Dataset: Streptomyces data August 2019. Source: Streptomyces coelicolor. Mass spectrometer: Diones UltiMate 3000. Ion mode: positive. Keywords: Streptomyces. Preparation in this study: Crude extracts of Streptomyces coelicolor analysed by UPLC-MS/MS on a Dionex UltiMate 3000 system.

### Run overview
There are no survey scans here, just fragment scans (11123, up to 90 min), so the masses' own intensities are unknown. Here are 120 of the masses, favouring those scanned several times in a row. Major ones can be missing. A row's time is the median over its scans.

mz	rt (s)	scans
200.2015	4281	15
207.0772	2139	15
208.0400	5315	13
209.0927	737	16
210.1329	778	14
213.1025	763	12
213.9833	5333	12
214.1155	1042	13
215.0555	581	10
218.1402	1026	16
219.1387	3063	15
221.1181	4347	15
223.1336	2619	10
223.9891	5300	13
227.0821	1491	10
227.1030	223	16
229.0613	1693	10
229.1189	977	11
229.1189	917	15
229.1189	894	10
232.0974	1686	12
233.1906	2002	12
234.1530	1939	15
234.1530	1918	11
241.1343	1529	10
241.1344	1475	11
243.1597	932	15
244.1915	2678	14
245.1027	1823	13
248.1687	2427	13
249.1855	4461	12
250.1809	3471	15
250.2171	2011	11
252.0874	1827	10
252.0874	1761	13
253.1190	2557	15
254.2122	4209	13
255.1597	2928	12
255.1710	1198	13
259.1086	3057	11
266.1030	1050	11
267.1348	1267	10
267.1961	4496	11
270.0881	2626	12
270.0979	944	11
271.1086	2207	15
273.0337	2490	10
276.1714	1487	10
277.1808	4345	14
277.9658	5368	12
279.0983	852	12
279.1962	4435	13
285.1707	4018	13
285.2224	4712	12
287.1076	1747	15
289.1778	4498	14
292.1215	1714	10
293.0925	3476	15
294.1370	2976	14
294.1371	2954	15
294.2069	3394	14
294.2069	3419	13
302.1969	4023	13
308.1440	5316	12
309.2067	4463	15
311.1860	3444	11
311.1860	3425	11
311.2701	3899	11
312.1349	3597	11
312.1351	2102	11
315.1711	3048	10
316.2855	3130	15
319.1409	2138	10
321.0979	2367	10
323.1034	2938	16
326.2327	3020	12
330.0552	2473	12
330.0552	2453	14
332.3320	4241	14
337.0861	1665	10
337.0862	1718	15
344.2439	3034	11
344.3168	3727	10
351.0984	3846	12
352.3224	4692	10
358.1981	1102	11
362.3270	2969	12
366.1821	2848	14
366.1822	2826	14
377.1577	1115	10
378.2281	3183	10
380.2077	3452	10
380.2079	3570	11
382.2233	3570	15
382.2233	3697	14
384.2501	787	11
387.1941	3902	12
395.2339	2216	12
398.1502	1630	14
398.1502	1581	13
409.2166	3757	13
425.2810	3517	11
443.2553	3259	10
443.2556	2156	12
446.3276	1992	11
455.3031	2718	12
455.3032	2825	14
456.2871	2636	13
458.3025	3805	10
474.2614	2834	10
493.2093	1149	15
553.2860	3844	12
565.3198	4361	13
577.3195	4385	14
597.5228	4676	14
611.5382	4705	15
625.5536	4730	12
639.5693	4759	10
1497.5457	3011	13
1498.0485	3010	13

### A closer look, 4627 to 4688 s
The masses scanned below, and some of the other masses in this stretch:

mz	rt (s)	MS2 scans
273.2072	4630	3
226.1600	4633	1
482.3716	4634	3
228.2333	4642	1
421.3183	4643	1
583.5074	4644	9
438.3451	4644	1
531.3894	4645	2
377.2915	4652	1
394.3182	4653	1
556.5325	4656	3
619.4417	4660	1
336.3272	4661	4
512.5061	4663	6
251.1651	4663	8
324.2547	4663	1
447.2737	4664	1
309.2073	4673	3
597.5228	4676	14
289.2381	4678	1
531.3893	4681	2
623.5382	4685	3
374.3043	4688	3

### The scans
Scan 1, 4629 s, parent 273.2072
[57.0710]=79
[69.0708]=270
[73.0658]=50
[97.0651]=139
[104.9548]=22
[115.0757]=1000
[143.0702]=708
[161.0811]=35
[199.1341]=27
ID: C15H29O4+; most likely C15H28O4 as [M+H]+. No structure assigned.
Fragment ions: 69.0708 C5H9+ | 73.0658 C4H9O+ | 97.0651 C6H9O+ | 115.0757 C6H11O2+ | 143.0702 C7H11O3+

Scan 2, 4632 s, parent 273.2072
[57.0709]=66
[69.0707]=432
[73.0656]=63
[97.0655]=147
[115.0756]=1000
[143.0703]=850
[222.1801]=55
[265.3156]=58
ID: C15H29O4+; most likely C15H28O4 as [M+H]+. No structure assigned.
Fragment ions: 57.0709 C4H9+ | 69.0707 C5H9+ | 73.0656 C4H9O+ | 97.0655 C6H9O+ | 115.0756 C6H11O2+ | 143.0703 C7H11O3+

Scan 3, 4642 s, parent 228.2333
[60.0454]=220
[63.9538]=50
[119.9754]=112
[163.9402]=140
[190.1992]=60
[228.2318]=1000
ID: Likely inorganic or metal-containing ion. This scan alone may not settle the call.

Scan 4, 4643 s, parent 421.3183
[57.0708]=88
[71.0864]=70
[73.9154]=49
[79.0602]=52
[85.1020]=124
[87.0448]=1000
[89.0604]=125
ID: Ion formula probably C22H45O7+. Another ion of the same compound would help confirm this.
Fragment ions: 57.0708 C4H9+ | 71.0864 C5H11+ | 85.1020 C6H13+ | 87.0448 C4H7O2+ | 89.0604 C4H9O2+

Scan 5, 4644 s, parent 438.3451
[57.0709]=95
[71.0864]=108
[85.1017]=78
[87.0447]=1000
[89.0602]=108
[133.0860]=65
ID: Tentatively CCCCCCCCCCOCCOCCOCCOCCOCCOC(C)=O or a related isomer (C22H44O7, [M+NH4]+).
Fragment ions: 57.0709 C4H9+ | 71.0864 C5H11+ | 85.1017 C6H13+ | 87.0447 C4H7O2+ | 89.0602 C4H9O2+ | 133.0860 C6H13O3+

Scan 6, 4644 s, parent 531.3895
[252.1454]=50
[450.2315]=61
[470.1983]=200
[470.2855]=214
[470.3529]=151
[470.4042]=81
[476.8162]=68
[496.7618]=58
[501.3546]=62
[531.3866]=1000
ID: Ion formula probably C27H56NaO8+. Another ion of the same compound would help confirm this.

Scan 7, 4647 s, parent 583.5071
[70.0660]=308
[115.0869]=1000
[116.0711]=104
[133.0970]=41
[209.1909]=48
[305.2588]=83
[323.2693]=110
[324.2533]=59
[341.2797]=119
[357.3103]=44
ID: Tentatively CCCCCCCCCCCCCCC(=O)OC(CCCCCC)CCCCCCC(=O)NC(CCCN)C(=O)O or a related isomer (C34H66N2O5, [M+H]+).
Structure candidates for C34H66N2O5 [M+H]+, most likely first: CCCCCCCCCCCCCCC(=O)OC(CCCCCC)CCCCCCC(=O)NC(CCCN)C(=O)O 0.15 | CCCCCCCCCCCC(CC(=O)NC(CCCN)C(=O)O)OC(=O)CCCCCCCCCCCC(C)C (in silico) 0.05 | other 0.80
Fragment ions: 70.0660 C4H8N+ | 115.0869 C5H11N2O+ | 116.0711 C5H10NO2+ | 133.0970 C5H13N2O2+ | 209.1909 C14H25O+ | 305.2588 C19H33N2O+ | 323.2693 C19H35N2O2+ | 324.2533 C19H34NO3+ | 341.2797 C19H37N2O3+

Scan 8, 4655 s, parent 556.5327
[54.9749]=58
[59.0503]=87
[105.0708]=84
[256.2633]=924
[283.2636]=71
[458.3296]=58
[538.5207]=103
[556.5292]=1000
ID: Composition C34H70NO4+; not identified further.
Fragment ions: 105.0708 C8H9+ | 256.2633 C16H34NO+ | 283.2636 C18H35O2+ | 538.5207 C34H68NO3+ | 556.5292 C34H70NO4+ (precursor)

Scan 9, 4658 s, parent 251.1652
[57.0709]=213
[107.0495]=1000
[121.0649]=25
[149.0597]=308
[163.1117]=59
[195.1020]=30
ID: C15H23O3+; most likely C15H22O3 as [M+H]+. No structure assigned.
Structure candidates for C15H22O3 [M+H]+, most likely first: ethyl 3-(3-tert-butyl-4-hydroxyphenyl)propanoate, CCOC(=O)CCc1ccc(O)c(C(C)(C)C)c1 (in silico) 0.16 | other 0.84
Fragment ions: 57.0709 C4H9+ | 107.0495 C7H7O+ | 149.0597 C9H9O2+ | 163.1117 C11H15O+

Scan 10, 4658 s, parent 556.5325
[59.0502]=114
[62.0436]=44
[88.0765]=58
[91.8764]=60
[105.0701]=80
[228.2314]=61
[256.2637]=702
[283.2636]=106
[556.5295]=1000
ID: Composition C34H70NO4+; not identified further.
Fragment ions: 59.0502 C3H7O+ | 88.0765 C4H10NO+ | 105.0701 C8H9+ | 256.2637 C16H34NO+ | 283.2636 C18H35O2+ | 556.5295 C34H70NO4+ (precursor)

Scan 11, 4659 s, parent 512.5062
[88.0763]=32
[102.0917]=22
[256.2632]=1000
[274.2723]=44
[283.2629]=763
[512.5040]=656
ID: Composition C32H66NO3+; not identified further.
Fragment ions: 256.2632 C16H34NO+ | 283.2629 C18H35O2+ | 512.5040 C32H66NO3+ (precursor)

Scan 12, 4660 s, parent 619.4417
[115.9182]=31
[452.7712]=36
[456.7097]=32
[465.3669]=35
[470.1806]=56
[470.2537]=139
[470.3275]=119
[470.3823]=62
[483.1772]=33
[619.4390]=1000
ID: Composition C31H64NaO10+; not identified further. Another ion of the same compound would help confirm this.

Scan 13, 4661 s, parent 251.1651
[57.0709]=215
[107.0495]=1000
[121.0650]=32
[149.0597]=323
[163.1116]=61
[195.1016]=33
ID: C15H23O3+; most likely C15H22O3 as [M+H]+. No structure assigned.
Structure candidates for C15H22O3 [M+H]+, most likely first: ethyl 3-(3-tert-butyl-4-hydroxyphenyl)propanoate, CCOC(=O)CCc1ccc(O)c(C(C)(C)C)c1 (in silico) 0.16 | other 0.84
Fragment ions: 57.0709 C4H9+ | 107.0495 C7H7O+ | 149.0597 C9H9O2+ | 163.1116 C11H15O+

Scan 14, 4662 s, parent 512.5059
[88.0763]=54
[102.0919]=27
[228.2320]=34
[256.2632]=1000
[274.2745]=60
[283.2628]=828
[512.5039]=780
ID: Composition C32H66NO3+; not identified further.
Fragment ions: 88.0763 C4H10NO+ | 256.2632 C16H34NO+ | 274.2745 C16H36NO2+ | 283.2628 C18H35O2+ | 512.5039 C32H66NO3+ (precursor)

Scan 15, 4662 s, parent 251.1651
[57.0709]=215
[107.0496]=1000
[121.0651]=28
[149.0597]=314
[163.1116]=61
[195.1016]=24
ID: C15H23O3+; most likely C15H22O3 as [M+H]+. No structure assigned.
Structure candidates for C15H22O3 [M+H]+, most likely first: ethyl 3-(3-tert-butyl-4-hydroxyphenyl)propanoate, CCOC(=O)CCc1ccc(O)c(C(C)(C)C)c1 (in silico) 0.16 | other 0.84
Fragment ions: 57.0709 C4H9+ | 107.0496 C7H7O+ | 149.0597 C9H9O2+ | 163.1116 C11H15O+

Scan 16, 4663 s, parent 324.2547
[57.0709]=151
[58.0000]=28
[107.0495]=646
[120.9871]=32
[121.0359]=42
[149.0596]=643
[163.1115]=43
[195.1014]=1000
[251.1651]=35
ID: [M+NH4]+ of C19H30O3; best candidate, uncertain: ethyl 3-(3,5-ditert-butyl-4-hydroxyphenyl)propanoate, CCOC(=O)CCc1cc(C(C)(C)C)c(O)c(C(C)(C)C)c1.
Structure candidates for C19H30O3 [M+NH4]+, most likely first: ethyl 3-(3,5-ditert-butyl-4-hydroxyphenyl)propanoate, CCOC(=O)CCc1cc(C(C)(C)C)c(O)c(C(C)(C)C)c1 0.68 | ethyl 3-[3,5-di(butan-2-yl)-4-hydroxyphenyl]propanoate, CCOC(=O)CCc1cc(C(C)CC)c(O)c(C(C)CC)c1 0.08 | other 0.24
Fragment ions: 57.0709 C4H9+ | 107.0495 C7H7O+ | 149.0596 C9H9O2+ | 163.1115 C11H15O+ | 195.1014 C11H15O3+

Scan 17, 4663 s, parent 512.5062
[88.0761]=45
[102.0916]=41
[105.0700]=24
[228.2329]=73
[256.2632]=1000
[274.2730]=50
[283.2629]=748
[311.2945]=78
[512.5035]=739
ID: Composition C32H66NO3+; not identified further.
Fragment ions: 88.0761 C4H10NO+ | 102.0916 C5H12NO+ | 228.2329 C14H30NO+ | 256.2632 C16H34NO+ | 283.2629 C18H35O2+ | 311.2945 C20H39O2+ | 512.5035 C32H66NO3+ (precursor)

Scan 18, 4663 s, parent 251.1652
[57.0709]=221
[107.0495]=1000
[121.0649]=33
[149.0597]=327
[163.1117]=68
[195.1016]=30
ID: C15H23O3+; most likely C15H22O3 as [M+H]+. No structure assigned.
Structure candidates for C15H22O3 [M+H]+, most likely first: ethyl 3-(3-tert-butyl-4-hydroxyphenyl)propanoate, CCOC(=O)CCc1ccc(O)c(C(C)(C)C)c1 (in silico) 0.16 | other 0.84
Fragment ions: 57.0709 C4H9+ | 107.0495 C7H7O+ | 149.0597 C9H9O2+ | 163.1117 C11H15O+

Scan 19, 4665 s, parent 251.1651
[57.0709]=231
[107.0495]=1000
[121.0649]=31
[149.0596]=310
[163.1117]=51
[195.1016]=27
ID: C15H23O3+; most likely C15H22O3 as [M+H]+. No structure assigned.
Structure candidates for C15H22O3 [M+H]+, most likely first: ethyl 3-(3-tert-butyl-4-hydroxyphenyl)propanoate, CCOC(=O)CCc1ccc(O)c(C(C)(C)C)c1 (in silico) 0.16 | other 0.84
Fragment ions: 57.0709 C4H9+ | 107.0495 C7H7O+ | 149.0596 C9H9O2+ | 163.1117 C11H15O+

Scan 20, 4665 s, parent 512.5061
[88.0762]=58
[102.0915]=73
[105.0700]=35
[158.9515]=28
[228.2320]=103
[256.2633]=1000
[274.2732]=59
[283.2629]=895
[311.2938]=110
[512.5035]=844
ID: Composition C32H66NO3+; not identified further.
Fragment ions: 88.0762 C4H10NO+ | 102.0915 C5H12NO+ | 228.2320 C14H30NO+ | 256.2633 C16H34NO+ | 283.2629 C18H35O2+ | 512.5035 C32H66NO3+ (precursor)

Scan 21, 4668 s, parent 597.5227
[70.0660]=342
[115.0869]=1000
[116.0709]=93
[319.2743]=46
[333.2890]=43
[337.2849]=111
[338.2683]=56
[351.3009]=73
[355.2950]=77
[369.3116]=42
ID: C35H69N2O5+; most likely C35H68N2O5 as [M+H]+. No structure assigned. Likely class: Carboxylic acids and derivatives.
Structure candidates for C35H68N2O5 [M+H]+, most likely first: CCCCCCCCCCCCC(CC(=O)NC(CCCN)C(=O)O)OC(=O)CCCCCCCCCCCC(C)C (in silico) 0.10 | CC(C)CCCCCCCCCCCC(=O)OC(CCCCCCCCCC(C)C)CC(=O)NC(CCCN)C(=O)O (in silico) 0.05 | CCCCCCCCCCCCCCC(=O)OC(CCCCCCC)CCCCCCC(=O)NC(CCCN)C(=O)O 0.03 | 5-amino-2-(9-undecanoyloxynonadecanoylamino)pentanoic acid, CCCCCCCCCCC(=O)OC(CCCCCCCCCC)CCCCCCCC(=O)NC(CCCN)C(=O)O 0.03 | other 0.79
Fragment ions: 70.0660 C4H8N+ | 115.0869 C5H11N2O+ | 116.0709 C5H10NO2+ | 319.2743 C20H35N2O+ | 337.2849 C20H37N2O2+ | 351.3009 C21H39N2O2+ | 355.2950 C20H39N2O3+ | 369.3116 C21H41N2O3+

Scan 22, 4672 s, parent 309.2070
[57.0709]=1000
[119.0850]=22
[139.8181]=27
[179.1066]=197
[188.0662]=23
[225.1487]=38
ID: C18H29O4+; most likely C18H28O4 as [M+H]+. No structure assigned.
Fragment ions: 57.0709 C4H9+ | 179.1066 C11H15O2+

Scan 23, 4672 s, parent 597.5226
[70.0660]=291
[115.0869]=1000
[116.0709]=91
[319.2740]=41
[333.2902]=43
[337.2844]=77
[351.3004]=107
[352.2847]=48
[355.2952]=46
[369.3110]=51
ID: C35H69N2O5+; most likely C35H68N2O5 as [M+H]+. No structure assigned. Likely class: Carboxylic acids and derivatives.
Structure candidates for C35H68N2O5 [M+H]+, most likely first: CCCCCCCCCCCCC(CC(=O)NC(CCCN)C(=O)O)OC(=O)CCCCCCCCCCCC(C)C (in silico) 0.10 | CC(C)CCCCCCCCCCCC(=O)OC(CCCCCCCCCC(C)C)CC(=O)NC(CCCN)C(=O)O (in silico) 0.05 | CCCCCCCCCCCCCCC(=O)OC(CCCCCCC)CCCCCCC(=O)NC(CCCN)C(=O)O 0.03 | 5-amino-2-(9-undecanoyloxynonadecanoylamino)pentanoic acid, CCCCCCCCCCC(=O)OC(CCCCCCCCCC)CCCCCCCC(=O)NC(CCCN)C(=O)O 0.03 | other 0.79
Fragment ions: 70.0660 C4H8N+ | 115.0869 C5H11N2O+ | 116.0709 C5H10NO2+ | 319.2740 C20H35N2O+ | 337.2844 C20H37N2O2+ | 351.3004 C21H39N2O2+ | 352.2847 C21H38NO3+ | 355.2952 C20H39N2O3+ | 369.3110 C21H41N2O3+

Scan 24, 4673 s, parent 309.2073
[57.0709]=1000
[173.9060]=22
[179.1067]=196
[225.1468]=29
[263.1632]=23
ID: C18H29O4+; most likely C18H28O4 as [M+H]+. No structure assigned.
Fragment ions: 57.0709 C4H9+ | 179.1067 C11H15O2+

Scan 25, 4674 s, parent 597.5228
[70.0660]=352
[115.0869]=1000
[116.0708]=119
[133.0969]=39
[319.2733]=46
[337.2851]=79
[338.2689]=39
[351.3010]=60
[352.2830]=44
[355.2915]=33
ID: C35H69N2O5+; most likely C35H68N2O5 as [M+H]+. No structure assigned.
Structure candidates for C35H68N2O5 [M+H]+, most likely first: CCCCCCCCCCCCC(CC(=O)NC(CCCN)C(=O)O)OC(=O)CCCCCCCCCCCC(C)C (in silico) 0.10 | CC(C)CCCCCCCCCCCC(=O)OC(CCCCCCCCCC(C)C)CC(=O)NC(CCCN)C(=O)O (in silico) 0.05 | CCCCCCCCCCCCCCC(=O)OC(CCCCCCC)CCCCCCC(=O)NC(CCCN)C(=O)O 0.03 | 5-amino-2-(9-undecanoyloxynonadecanoylamino)pentanoic acid, CCCCCCCCCCC(=O)OC(CCCCCCCCCC)CCCCCCCC(=O)NC(CCCN)C(=O)O 0.03 | other 0.79
Fragment ions: 70.0660 C4H8N+ | 115.0869 C5H11N2O+ | 116.0708 C5H10NO2+ | 337.2851 C20H37N2O2+ | 351.3010 C21H39N2O2+

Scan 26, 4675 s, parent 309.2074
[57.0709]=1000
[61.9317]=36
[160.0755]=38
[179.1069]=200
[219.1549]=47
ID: C18H29O4+; most likely C18H28O4 as [M+H]+. No structure assigned. This scan alone may not settle the call.
Fragment ions: 57.0709 C4H9+ | 179.1069 C11H15O2+

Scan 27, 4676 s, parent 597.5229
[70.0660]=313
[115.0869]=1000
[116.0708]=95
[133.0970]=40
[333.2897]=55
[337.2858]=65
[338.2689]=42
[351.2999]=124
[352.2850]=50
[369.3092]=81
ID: C35H69N2O5+; most likely C35H68N2O5 as [M+H]+. No structure assigned.
Structure candidates for C35H68N2O5 [M+H]+, most likely first: CCCCCCCCCCCCC(CC(=O)NC(CCCN)C(=O)O)OC(=O)CCCCCCCCCCCC(C)C (in silico) 0.10 | CC(C)CCCCCCCCCCCC(=O)OC(CCCCCCCCCC(C)C)CC(=O)NC(CCCN)C(=O)O (in silico) 0.05 | CCCCCCCCCCCCCCC(=O)OC(CCCCCCC)CCCCCCC(=O)NC(CCCN)C(=O)O 0.03 | 5-amino-2-(9-undecanoyloxynonadecanoylamino)pentanoic acid, CCCCCCCCCCC(=O)OC(CCCCCCCCCC)CCCCCCCC(=O)NC(CCCN)C(=O)O 0.03 | other 0.79
Fragment ions: 70.0660 C4H8N+ | 115.0869 C5H11N2O+ | 116.0708 C5H10NO2+ | 133.0970 C5H13N2O2+ | 337.2858 C20H37N2O2+ | 338.2689 C20H36NO3+ | 352.2850 C21H38NO3+

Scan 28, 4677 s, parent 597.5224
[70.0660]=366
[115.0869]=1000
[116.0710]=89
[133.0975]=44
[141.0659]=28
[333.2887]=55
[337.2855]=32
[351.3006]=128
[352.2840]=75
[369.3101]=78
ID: C35H69N2O5+; most likely C35H68N2O5 as [M+H]+. No structure assigned.
Structure candidates for C35H68N2O5 [M+H]+, most likely first: CCCCCCCCCCCCC(CC(=O)NC(CCCN)C(=O)O)OC(=O)CCCCCCCCCCCC(C)C (in silico) 0.10 | CC(C)CCCCCCCCCCCC(=O)OC(CCCCCCCCCC(C)C)CC(=O)NC(CCCN)C(=O)O (in silico) 0.05 | CCCCCCCCCCCCCCC(=O)OC(CCCCCCC)CCCCCCC(=O)NC(CCCN)C(=O)O 0.03 | 5-amino-2-(9-undecanoyloxynonadecanoylamino)pentanoic acid, CCCCCCCCCCC(=O)OC(CCCCCCCCCC)CCCCCCCC(=O)NC(CCCN)C(=O)O 0.03 | other 0.79
Fragment ions: 70.0660 C4H8N+ | 115.0869 C5H11N2O+ | 116.0710 C5H10NO2+ | 133.0975 C5H13N2O2+ | 351.3006 C21H39N2O2+ | 352.2840 C21H38NO3+

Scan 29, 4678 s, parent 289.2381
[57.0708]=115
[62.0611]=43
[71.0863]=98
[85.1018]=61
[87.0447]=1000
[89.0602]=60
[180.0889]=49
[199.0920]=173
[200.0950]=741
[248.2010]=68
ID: C16H33O4+; most likely C16H32O4 as [M+H]+. No structure assigned.
Structure candidates for C16H32O4 [M+H]+, most likely first: 2-(2-decoxyethoxy)ethyl acetate, CCCCCCCCCCOCCOCCOC(C)=O 0.13 | 1-(2-undecyl-1,3-dioxolan-4-yl)ethane-1,2-diol, CCCCCCCCCCCC1OCC(C(O)CO)O1 0.05 | Diethylene glycol monolaurate, CCCCCCCCCCCC(=O)OCCOCCO 0.04 | other 0.78
Fragment ions: 57.0708 C4H9+ | 71.0863 C5H11+ | 85.1018 C6H13+ | 87.0447 C4H7O2+

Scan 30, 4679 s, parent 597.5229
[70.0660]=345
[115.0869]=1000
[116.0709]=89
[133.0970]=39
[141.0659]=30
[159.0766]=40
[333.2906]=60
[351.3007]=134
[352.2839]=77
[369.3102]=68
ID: C35H69N2O5+; most likely C35H68N2O5 as [M+H]+. No structure assigned.
Structure candidates for C35H68N2O5 [M+H]+, most likely first: CCCCCCCCCCCCC(CC(=O)NC(CCCN)C(=O)O)OC(=O)CCCCCCCCCCCC(C)C (in silico) 0.10 | CC(C)CCCCCCCCCCCC(=O)OC(CCCCCCCCCC(C)C)CC(=O)NC(CCCN)C(=O)O (in silico) 0.05 | CCCCCCCCCCCCCCC(=O)OC(CCCCCCC)CCCCCCC(=O)NC(CCCN)C(=O)O 0.03 | 5-amino-2-(9-undecanoyloxynonadecanoylamino)pentanoic acid, CCCCCCCCCCC(=O)OC(CCCCCCCCCC)CCCCCCCC(=O)NC(CCCN)C(=O)O 0.03 | other 0.79
Fragment ions: 70.0660 C4H8N+ | 115.0869 C5H11N2O+ | 116.0709 C5H10NO2+ | 159.0766 C6H11N2O3+ | 351.3007 C21H39N2O2+ | 352.2839 C21H38NO3+

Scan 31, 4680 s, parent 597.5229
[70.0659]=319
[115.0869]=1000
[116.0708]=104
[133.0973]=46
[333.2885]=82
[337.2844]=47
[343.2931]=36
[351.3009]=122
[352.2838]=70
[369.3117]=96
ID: C35H69N2O5+; most likely C35H68N2O5 as [M+H]+. No structure assigned.
Structure candidates for C35H68N2O5 [M+H]+, most likely first: CCCCCCCCCCCCC(CC(=O)NC(CCCN)C(=O)O)OC(=O)CCCCCCCCCCCC(C)C (in silico) 0.10 | CC(C)CCCCCCCCCCCC(=O)OC(CCCCCCCCCC(C)C)CC(=O)NC(CCCN)C(=O)O (in silico) 0.05 | CCCCCCCCCCCCCCC(=O)OC(CCCCCCC)CCCCCCC(=O)NC(CCCN)C(=O)O 0.03 | 5-amino-2-(9-undecanoyloxynonadecanoylamino)pentanoic acid, CCCCCCCCCCC(=O)OC(CCCCCCCCCC)CCCCCCCC(=O)NC(CCCN)C(=O)O 0.03 | other 0.79
Fragment ions: 70.0659 C4H8N+ | 115.0869 C5H11N2O+ | 116.0708 C5H10NO2+ | 133.0973 C5H13N2O2+ | 337.2844 C20H37N2O2+ | 351.3009 C21H39N2O2+ | 369.3117 C21H41N2O3+

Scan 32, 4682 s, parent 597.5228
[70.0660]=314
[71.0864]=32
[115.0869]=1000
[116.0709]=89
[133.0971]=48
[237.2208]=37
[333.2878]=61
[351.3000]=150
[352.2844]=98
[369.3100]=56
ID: C35H69N2O5+; most likely C35H68N2O5 as [M+H]+. No structure assigned. Likely class: Carboxylic acids and derivatives.
Structure candidates for C35H68N2O5 [M+H]+, most likely first: CCCCCCCCCCCCC(CC(=O)NC(CCCN)C(=O)O)OC(=O)CCCCCCCCCCCC(C)C (in silico) 0.10 | CC(C)CCCCCCCCCCCC(=O)OC(CCCCCCCCCC(C)C)CC(=O)NC(CCCN)C(=O)O (in silico) 0.05 | CCCCCCCCCCCCCCC(=O)OC(CCCCCCC)CCCCCCC(=O)NC(CCCN)C(=O)O 0.03 | 5-amino-2-(9-undecanoyloxynonadecanoylamino)pentanoic acid, CCCCCCCCCCC(=O)OC(CCCCCCCCCC)CCCCCCCC(=O)NC(CCCN)C(=O)O 0.03 | other 0.79
Fragment ions: 70.0660 C4H8N+ | 115.0869 C5H11N2O+ | 116.0709 C5H10NO2+ | 133.0971 C5H13N2O2+ | 351.3000 C21H39N2O2+ | 352.2844 C21H38NO3+

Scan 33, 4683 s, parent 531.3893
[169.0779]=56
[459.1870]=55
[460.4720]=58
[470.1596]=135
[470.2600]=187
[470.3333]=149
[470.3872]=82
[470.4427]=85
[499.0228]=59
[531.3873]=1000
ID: Ion formula probably C27H56NaO8+. Another ion of the same compound would help confirm this.

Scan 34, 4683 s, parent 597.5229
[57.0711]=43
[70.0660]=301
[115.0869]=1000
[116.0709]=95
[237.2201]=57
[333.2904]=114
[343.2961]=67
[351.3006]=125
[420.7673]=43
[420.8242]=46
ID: Tentatively 5-amino-2-(9-undecanoyloxynonadecanoylamino)pentanoic acid, CCCCCCCCCCC(=O)OC(CCCCCCCCCC)CCCCCCCC(=O)NC(CCCN)C(=O)O or a related isomer (C35H68N2O5, [M+H]+). Likely class: Carboxylic acids and derivatives.
Fragment ions: 70.0660 C4H8N+ | 115.0869 C5H11N2O+ | 116.0709 C5H10NO2+ | 343.2961 C19H39N2O3+ | 351.3006 C21H39N2O2+

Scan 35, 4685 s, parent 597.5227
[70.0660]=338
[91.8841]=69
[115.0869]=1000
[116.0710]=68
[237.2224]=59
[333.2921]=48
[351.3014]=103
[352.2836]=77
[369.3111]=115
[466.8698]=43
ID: Tentatively 5-amino-2-(9-undecanoyloxynonadecanoylamino)pentanoic acid, CCCCCCCCCCC(=O)OC(CCCCCCCCCC)CCCCCCCC(=O)NC(CCCN)C(=O)O or a related isomer (C35H68N2O5, [M+H]+). Likely class: Carboxylic acids and derivatives.
Fragment ions: 70.0660 C4H8N+ | 115.0869 C5H11N2O+ | 116.0710 C5H10NO2+ | 237.2224 C16H29O+ | 351.3014 C21H39N2O2+ | 369.3111 C21H41N2O3+

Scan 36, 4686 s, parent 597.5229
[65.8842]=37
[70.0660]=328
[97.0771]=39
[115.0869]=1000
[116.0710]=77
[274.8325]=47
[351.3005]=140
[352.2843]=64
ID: Tentatively 5-amino-2-(9-undecanoyloxynonadecanoylamino)pentanoic acid, CCCCCCCCCCC(=O)OC(CCCCCCCCCC)CCCCCCCC(=O)NC(CCCN)C(=O)O or a related isomer (C35H68N2O5, [M+H]+).
Fragment ions: 70.0660 C4H8N+ | 115.0869 C5H11N2O+ | 116.0710 C5H10NO2+ | 351.3005 C21H39N2O2+ | 352.2843 C21H38NO3+

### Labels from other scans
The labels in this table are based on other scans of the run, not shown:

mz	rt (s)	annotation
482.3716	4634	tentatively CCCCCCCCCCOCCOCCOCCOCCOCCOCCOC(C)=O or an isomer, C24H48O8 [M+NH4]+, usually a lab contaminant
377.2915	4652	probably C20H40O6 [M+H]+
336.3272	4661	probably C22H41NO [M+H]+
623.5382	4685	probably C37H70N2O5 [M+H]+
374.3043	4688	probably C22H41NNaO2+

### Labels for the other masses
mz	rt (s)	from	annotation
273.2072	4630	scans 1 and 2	probably C15H28O4 [M+H]+
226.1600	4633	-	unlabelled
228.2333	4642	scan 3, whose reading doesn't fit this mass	unlabelled
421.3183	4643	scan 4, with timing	probably [M+H]+ of the molecule that gives 438.3451 (tentatively CCCCCCCCCCOCCOCCOCCOCCOCCOC(C)=O or an isomer), usually a lab contaminant
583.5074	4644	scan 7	tentatively CCCCCCCCCCCCCCC(=O)OC(CCCCCC)CCCCCCC(=O)NC(CCCN)C(=O)O or an isomer, C34H66N2O5 [M+H]+
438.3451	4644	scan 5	tentatively CCCCCCCCCCOCCOCCOCCOCCOCCOC(C)=O or an isomer, C22H44O7 [M+NH4]+, usually a lab contaminant
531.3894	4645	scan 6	tentatively C27H56NaO8+
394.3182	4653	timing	probably [M+NH4]+ of the molecule that gives 377.2915 (C20H40O6)
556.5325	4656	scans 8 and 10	C34H70NO4+
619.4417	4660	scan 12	probably C31H64NaO10+
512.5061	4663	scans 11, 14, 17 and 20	C32H66NO3+
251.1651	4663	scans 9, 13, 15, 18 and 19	probably C15H22O3 [M+H]+
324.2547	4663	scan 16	tentatively ethyl 3-(3,5-ditert-butyl-4-hydroxyphenyl)propanoate, C19H30O3 [M+NH4]+, usually a lab contaminant
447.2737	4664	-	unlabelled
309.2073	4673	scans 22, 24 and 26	probably C18H28O4 [M+H]+
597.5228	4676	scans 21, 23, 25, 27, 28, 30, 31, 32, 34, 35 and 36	tentatively 5-amino-2-(9-undecanoyloxynonadecanoylamino)pentanoic acid or an isomer, C35H68N2O5 [M+H]+
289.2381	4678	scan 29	probably C16H32O4 [M+H]+
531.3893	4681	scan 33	tentatively C27H56NaO8+

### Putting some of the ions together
- At 4644 s, 2 masses probably come from one molecule, tentatively CCCCCCCCCCOCCOCCOCCOCCOCCOC(C)=O or an isomer (C22H44O7), usually a lab contaminant: 438.3451 [M+NH4]+ and 421.3183 [M+H]+.
- At 4652 s, 2 masses probably come from one molecule, C20H40O6: 377.2915 [M+H]+ and 394.3182 [M+NH4]+.